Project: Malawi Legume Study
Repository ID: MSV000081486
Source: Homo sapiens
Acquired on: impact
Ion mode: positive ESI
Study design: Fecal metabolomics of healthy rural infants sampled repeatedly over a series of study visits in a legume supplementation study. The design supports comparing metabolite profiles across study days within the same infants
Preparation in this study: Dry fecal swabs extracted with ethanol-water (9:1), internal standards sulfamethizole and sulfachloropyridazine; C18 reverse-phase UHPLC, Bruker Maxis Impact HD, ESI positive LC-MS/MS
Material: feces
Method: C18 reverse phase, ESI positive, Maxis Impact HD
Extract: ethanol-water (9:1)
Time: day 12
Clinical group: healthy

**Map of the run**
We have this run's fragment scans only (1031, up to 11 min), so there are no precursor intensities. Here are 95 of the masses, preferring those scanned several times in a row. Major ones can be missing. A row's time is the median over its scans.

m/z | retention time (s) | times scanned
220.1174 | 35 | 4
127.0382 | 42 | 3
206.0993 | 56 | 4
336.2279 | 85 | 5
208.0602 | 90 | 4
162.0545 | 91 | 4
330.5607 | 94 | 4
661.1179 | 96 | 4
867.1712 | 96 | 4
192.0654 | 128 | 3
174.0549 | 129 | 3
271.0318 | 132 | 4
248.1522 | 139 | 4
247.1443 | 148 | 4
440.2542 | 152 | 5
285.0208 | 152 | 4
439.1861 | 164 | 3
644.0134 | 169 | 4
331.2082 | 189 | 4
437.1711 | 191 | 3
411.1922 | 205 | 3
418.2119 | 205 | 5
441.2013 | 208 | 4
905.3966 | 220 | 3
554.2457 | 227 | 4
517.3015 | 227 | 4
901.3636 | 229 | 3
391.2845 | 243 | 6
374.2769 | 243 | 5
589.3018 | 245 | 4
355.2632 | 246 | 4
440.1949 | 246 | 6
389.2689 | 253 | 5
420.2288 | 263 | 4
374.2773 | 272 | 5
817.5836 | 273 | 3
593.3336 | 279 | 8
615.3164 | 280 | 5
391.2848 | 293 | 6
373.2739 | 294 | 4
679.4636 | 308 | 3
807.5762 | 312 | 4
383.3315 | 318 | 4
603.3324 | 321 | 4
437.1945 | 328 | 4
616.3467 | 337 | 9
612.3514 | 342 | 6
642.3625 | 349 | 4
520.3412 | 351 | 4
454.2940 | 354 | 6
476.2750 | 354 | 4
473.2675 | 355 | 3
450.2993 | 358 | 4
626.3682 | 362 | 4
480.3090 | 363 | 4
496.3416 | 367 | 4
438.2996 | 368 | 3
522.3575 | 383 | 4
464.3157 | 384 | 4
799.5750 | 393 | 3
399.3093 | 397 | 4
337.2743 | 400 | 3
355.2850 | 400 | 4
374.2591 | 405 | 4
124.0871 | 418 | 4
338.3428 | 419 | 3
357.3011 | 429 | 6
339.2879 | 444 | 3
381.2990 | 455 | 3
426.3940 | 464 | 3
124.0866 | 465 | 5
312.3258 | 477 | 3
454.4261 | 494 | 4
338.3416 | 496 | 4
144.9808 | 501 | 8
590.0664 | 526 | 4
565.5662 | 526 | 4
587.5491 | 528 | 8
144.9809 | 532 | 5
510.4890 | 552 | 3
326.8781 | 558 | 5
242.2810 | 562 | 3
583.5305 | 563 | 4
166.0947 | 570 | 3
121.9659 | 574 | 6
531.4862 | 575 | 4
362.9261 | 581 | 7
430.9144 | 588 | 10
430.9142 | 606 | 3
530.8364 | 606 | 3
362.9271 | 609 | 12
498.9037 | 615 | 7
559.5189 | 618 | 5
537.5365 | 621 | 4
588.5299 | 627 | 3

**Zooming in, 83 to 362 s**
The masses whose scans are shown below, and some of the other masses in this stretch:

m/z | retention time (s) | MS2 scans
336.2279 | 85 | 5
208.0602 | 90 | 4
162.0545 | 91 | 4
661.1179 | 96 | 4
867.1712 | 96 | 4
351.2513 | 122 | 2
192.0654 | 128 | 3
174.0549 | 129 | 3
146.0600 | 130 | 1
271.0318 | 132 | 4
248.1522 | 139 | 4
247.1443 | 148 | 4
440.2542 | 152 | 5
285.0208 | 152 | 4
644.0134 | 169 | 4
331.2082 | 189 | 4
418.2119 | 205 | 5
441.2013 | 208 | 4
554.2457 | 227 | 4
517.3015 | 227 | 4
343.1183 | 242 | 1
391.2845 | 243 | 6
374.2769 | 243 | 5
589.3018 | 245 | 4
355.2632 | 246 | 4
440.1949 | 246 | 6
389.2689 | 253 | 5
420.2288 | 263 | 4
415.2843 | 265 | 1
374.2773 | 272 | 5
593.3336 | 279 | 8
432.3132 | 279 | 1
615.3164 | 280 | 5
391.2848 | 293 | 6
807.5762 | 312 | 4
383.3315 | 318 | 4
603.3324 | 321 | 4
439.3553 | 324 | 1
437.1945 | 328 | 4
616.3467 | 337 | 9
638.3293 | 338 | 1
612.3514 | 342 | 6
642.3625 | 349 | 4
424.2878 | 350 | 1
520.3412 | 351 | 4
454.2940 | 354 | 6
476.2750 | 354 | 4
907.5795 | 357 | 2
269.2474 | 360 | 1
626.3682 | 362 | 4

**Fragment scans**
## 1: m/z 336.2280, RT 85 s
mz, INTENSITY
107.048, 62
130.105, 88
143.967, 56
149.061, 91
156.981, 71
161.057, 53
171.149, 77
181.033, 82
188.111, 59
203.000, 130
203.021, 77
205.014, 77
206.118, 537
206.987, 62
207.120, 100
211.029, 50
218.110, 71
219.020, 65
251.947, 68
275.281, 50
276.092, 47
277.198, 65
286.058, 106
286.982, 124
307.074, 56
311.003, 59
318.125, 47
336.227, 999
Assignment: Composition C18H30N3O3+; not identified further. A better scan would help confirm this.

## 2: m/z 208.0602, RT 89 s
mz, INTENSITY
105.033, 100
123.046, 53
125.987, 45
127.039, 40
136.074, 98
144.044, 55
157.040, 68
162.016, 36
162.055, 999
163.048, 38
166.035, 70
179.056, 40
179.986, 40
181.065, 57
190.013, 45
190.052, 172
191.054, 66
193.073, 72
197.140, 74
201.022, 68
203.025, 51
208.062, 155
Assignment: C10H10NO4+; most likely C10H9NO4 as [M+H]+. No structure assigned.
Fragment ions: 105.033 = C7H5O+ | 127.039 = C6H7O3+ | 144.044 = C9H6NO+ | 162.055 = C9H8NO2+ | 208.062 = C10H10NO4+ precursor

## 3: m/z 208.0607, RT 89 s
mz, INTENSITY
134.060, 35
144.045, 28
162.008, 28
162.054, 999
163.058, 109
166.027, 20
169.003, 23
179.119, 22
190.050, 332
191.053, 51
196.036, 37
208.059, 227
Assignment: C10H10NO4+; most likely C10H9NO4 as [M+H]+. No structure assigned. A better scan would help confirm this.
Fragment ions: 162.054 = C9H8NO2+ | 190.050 = C10H8NO3+ | 208.059 = C10H10NO4+ precursor

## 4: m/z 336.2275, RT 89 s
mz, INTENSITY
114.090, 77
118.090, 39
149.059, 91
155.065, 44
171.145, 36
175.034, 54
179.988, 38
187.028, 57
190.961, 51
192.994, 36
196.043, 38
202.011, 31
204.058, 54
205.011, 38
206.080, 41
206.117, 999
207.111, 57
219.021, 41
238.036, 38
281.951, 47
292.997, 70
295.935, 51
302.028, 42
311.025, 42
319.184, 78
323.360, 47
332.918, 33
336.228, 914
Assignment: C18H30N3O3+; most likely C18H29N3O3 as [M+H]+. No structure assigned. A better scan would help confirm this.
Possible structures for C18H29N3O3 [M+H]+ (probability): CC(=O)NCCCCNCCCNC(=O)CCc1ccc(O)cc1 (in silico) 20% | not listed 80%
Fragment ions: 114.090 = C6H12NO+ | 149.059 = C9H9O2+ | 206.080 = C11H12NO3+ | 206.117 = C12H16NO2+ | 336.228 = C18H30N3O3+ precursor

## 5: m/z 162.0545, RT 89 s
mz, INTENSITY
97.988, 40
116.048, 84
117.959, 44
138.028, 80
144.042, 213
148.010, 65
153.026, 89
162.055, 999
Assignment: Tentative composition C9H8NO2+. Possibly formed in the source.

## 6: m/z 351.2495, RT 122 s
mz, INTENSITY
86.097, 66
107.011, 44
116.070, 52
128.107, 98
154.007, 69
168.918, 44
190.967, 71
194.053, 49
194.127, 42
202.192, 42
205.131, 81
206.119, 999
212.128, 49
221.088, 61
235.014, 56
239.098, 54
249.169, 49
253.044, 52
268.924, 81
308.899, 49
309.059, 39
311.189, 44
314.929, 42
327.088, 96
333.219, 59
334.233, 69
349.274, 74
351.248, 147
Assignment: By mass alone: 116.070 C5H10NO2+, 86.097 C5H12N+. No formula scored well. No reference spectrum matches.

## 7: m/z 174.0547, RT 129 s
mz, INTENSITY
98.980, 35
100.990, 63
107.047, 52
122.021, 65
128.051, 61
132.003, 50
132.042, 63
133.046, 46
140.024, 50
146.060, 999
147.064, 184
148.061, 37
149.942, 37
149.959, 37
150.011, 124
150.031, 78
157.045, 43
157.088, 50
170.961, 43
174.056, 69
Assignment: C10H8NO2+; most likely C10H7NO2 as [M+H]+. No structure assigned.
Fragment ions: 146.060 = C9H8NO+ | 174.056 = C10H8NO2+ precursor

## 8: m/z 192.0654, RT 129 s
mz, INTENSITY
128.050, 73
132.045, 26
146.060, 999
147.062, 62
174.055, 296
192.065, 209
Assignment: [M+H]+ of C10H9NO3, probably (2-oxo-2,3-dihydro-1H-indol-3-yl)acetic acid, O=C(O)CC1C(O)=Nc2ccccc21.
Possible structures for C10H9NO3 [M+H]+ (probability): (2-oxo-2,3-dihydro-1H-indol-3-yl)acetic acid, O=C(O)CC1C(O)=Nc2ccccc21 78% | 4-hydroxy-1,2-dihydroquinoline-2-carboxylic acid, O=C(O)C1C=C(O)c2ccccc2N1 3% | not listed 19%
Fragment ions: 128.050 = C9H6N+ | 146.060 = C9H8NO+ | 174.055 = C10H8NO2+ | 192.065 = C10H10NO3+ precursor

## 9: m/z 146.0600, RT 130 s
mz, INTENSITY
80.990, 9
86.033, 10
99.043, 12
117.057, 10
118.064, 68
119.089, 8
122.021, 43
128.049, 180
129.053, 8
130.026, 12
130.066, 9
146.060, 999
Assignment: Composition C9H8NO+; not identified further. Possibly formed in the source.
Fragment ions: 118.064 = C8H8N+ | 128.049 = C9H6N+ | 146.060 = C9H8NO+ precursor

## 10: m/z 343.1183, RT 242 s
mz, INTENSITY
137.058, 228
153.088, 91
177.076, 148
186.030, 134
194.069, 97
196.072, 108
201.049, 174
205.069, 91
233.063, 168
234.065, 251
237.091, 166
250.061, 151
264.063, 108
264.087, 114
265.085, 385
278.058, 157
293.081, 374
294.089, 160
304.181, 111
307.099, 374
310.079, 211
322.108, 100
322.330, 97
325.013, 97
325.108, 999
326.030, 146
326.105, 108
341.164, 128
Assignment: C19H19O6+; most likely C19H18O6 as [M+H]+. No structure assigned.
Fragment ions: 177.076 = C7H13O5+ | 237.091 = C16H13O2+ | 265.085 = C17H13O3+ | 293.081 = C18H13O4+ | 307.099 = C19H15O4+ | 325.108 = C19H17O5+

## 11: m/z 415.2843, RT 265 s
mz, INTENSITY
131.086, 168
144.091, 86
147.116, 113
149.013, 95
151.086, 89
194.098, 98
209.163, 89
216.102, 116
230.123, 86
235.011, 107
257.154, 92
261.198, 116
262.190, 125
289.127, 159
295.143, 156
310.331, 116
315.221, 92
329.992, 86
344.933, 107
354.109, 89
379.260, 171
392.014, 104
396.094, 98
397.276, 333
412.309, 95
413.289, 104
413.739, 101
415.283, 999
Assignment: Tentative composition C26H39O4+.

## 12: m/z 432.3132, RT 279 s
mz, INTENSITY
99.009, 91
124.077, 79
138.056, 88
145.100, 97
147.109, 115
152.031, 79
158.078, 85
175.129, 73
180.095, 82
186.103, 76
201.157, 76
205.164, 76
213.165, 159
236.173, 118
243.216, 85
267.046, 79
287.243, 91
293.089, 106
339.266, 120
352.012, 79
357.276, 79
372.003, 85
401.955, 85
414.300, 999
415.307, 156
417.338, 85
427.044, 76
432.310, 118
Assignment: Composition C26H42NO4+; not identified further.
Fragment ions: 99.009 = C4H3O3+ | 124.077 = C7H10NO+ | 138.056 = C7H8NO2+ | 145.100 = C11H13+ | 213.165 = C16H21+ | 357.276 = C24H37O2+ | 414.300 = C26H40NO3+ | 432.310 = C26H42NO4+ precursor

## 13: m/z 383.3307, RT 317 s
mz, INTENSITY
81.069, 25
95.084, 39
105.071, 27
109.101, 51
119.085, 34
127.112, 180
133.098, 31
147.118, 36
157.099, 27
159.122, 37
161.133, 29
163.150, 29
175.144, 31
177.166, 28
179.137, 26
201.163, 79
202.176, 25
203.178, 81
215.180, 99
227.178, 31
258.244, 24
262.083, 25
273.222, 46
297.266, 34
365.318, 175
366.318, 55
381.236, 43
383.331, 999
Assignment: Composition C27H43O+; not identified further.
Fragment ions: 81.069 = C6H9+ | 95.084 = C7H11+ | 105.071 = C8H9+ | 109.101 = C8H13+ | 119.085 = C9H11+ | 127.112 = C8H15O+ | 161.133 = C12H17+ | 201.163 = C15H21+ | 203.178 = C15H23+ | 215.180 = C16H23+ | 273.222 = C19H29O+ | 365.318 = C27H41+ | 383.331 = C27H43O+ precursor

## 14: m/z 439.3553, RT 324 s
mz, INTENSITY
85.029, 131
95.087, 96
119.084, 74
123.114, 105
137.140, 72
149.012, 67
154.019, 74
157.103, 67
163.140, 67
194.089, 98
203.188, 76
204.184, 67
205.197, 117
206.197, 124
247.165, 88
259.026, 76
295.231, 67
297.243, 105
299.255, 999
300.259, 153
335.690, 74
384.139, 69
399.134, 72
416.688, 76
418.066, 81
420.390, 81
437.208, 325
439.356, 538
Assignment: Tentative composition C30H47O2+. A better scan would help confirm this. Much of the strong signal is not assigned to this ion.

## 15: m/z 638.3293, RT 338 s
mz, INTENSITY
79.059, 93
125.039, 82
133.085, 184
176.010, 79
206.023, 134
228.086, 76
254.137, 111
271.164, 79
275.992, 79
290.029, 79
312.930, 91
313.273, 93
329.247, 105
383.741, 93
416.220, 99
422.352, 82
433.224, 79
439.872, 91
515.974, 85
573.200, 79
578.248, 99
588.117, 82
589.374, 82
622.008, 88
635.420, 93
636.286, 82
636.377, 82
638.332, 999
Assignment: Composition C27H54NNaO12P+; not identified further. This ion alone may not settle the call.

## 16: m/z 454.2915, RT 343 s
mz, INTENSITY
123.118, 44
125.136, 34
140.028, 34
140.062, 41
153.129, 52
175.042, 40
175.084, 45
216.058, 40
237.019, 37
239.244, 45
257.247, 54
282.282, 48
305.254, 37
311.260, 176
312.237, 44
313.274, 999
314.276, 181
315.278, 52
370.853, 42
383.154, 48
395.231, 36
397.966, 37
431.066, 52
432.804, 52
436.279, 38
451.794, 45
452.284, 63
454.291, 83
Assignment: Lipid: LPE 16:0 (C21H44NO7P, [M+H]+).
Fragment ions: 123.118 = C9H15+ | 257.247 = C16H33O2+ | 311.260 = C19H35O3+ | 313.274 = C19H37O3+ | 454.291 = C21H45NO7P+ precursor

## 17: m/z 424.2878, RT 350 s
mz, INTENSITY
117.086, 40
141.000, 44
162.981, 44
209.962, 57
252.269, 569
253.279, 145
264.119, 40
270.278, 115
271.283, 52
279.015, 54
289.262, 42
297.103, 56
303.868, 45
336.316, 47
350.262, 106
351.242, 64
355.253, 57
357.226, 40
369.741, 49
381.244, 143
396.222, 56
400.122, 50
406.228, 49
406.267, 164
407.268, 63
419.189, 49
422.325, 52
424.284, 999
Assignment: Candidate ion formulas, none certain: C24H42NO3S+, score 0.10. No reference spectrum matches.

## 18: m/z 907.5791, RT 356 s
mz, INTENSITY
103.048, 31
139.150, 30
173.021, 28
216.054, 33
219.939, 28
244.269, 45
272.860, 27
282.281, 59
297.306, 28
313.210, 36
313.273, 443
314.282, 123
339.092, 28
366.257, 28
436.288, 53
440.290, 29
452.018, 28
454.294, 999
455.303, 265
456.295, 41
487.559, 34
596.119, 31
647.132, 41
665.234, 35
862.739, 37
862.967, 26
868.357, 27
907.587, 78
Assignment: This mass peaks at the same time as that of scan 16, and together they fit one molecule, C21H44NO7P, as [M+H]+ there and [2M+H]+ here. So this ion is probably C42H89N2O14P2+.
Fragment ions: 282.281 = C18H36NO+ | 313.273 = C19H37O3+ | 907.587 = C42H89N2O14P2+ precursor

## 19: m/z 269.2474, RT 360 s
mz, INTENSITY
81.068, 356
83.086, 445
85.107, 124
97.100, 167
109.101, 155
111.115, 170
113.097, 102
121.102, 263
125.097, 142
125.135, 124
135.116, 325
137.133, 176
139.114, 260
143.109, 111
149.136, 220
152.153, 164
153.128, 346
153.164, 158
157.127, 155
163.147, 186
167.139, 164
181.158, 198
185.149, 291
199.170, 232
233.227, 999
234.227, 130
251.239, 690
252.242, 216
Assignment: Composition C17H33O2+; not identified further.
Fragment ions: 83.086 = C6H11+ | 97.100 = C7H13+ | 109.101 = C8H13+ | 113.097 = C7H13O+ | 121.102 = C9H13+ | 135.116 = C10H15+ | 137.133 = C10H17+ | 153.128 = C10H17O+ | 153.164 = C11H21+ | 181.158 = C12H21O+ | 199.170 = C12H23O2+ | 233.227 = C17H29+ | 251.239 = C17H31O+

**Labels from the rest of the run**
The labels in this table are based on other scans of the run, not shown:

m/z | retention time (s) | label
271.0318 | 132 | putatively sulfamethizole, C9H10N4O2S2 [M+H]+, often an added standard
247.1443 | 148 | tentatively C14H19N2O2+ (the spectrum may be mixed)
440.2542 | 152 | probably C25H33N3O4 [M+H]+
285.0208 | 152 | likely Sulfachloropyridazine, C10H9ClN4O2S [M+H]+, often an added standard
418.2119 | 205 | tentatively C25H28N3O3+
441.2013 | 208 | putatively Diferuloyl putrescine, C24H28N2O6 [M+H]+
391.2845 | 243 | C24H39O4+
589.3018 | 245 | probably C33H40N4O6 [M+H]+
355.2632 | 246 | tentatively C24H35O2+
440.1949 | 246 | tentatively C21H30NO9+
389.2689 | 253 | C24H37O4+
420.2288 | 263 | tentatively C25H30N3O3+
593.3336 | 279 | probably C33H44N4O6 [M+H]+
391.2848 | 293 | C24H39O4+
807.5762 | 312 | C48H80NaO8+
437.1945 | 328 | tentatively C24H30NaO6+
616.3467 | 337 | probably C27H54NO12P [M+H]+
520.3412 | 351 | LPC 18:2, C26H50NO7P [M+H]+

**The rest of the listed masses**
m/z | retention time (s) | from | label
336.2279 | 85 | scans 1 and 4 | probably C18H29N3O3 [M+H]+
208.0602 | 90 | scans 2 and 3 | probably C10H9NO4 [M+H]+
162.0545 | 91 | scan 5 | tentatively C9H8NO2+
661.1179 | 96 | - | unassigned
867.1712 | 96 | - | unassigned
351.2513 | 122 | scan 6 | unassigned
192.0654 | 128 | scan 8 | likely (2-oxo-2,3-dihydro-1H-indol-3-yl)acetic acid, C10H9NO3 [M+H]+
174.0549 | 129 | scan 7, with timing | probably [M+H-H2O]+ of the molecule that gives 192.0654 (likely (2-oxo-2,3-dihydro-1H-indol-3-yl)acetic acid)
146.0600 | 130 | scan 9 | C9H8NO+
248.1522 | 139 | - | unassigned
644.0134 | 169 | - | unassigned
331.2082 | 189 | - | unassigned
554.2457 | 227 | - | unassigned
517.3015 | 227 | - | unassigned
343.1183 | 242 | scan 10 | probably C19H18O6 [M+H]+
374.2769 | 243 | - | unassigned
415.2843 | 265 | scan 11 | tentatively C26H39O4+
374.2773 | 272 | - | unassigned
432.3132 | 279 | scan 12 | C26H42NO4+
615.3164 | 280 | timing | probably [M+Na]+ of the molecule that gives 593.3336 (C33H44N4O6)
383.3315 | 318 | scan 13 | C27H43O+
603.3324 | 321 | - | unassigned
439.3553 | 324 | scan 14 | tentatively C30H47O2+ (the spectrum may be mixed)
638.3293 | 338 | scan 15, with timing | probably [M+Na]+ of the molecule that gives 616.3467 (C27H54NO12P)
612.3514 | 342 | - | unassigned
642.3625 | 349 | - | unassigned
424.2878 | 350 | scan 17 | unassigned
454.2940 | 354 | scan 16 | LPE 16:0, C21H44NO7P [M+H]+
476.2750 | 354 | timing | probably [M+Na]+ of the molecule that gives 454.2940 (LPE 16:0)
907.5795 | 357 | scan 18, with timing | probably [2M+H]+ of the molecule that gives 454.2940 (LPE 16:0)
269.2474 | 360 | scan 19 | C17H33O2+
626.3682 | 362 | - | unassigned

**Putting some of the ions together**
- At 128 s, 2 masses probably come from one molecule, likely (2-oxo-2,3-dihydro-1H-indol-3-yl)acetic acid (C10H9NO3): 192.0654 [M+H]+ and 174.0549 [M+H-H2O]+.
- At 279 s, 2 masses probably come from one molecule, C33H44N4O6: 593.3336 [M+H]+ and 615.3164 [M+Na]+.
- At 337 s, 2 masses probably come from one molecule, C27H54NO12P: 616.3467 [M+H]+ and 638.3293 [M+Na]+.
- At 354 s, 3 masses probably come from one molecule, LPE 16:0 (C21H44NO7P): 454.2940 [M+H]+, 476.2750 [M+Na]+ and 907.5795 [2M+H]+.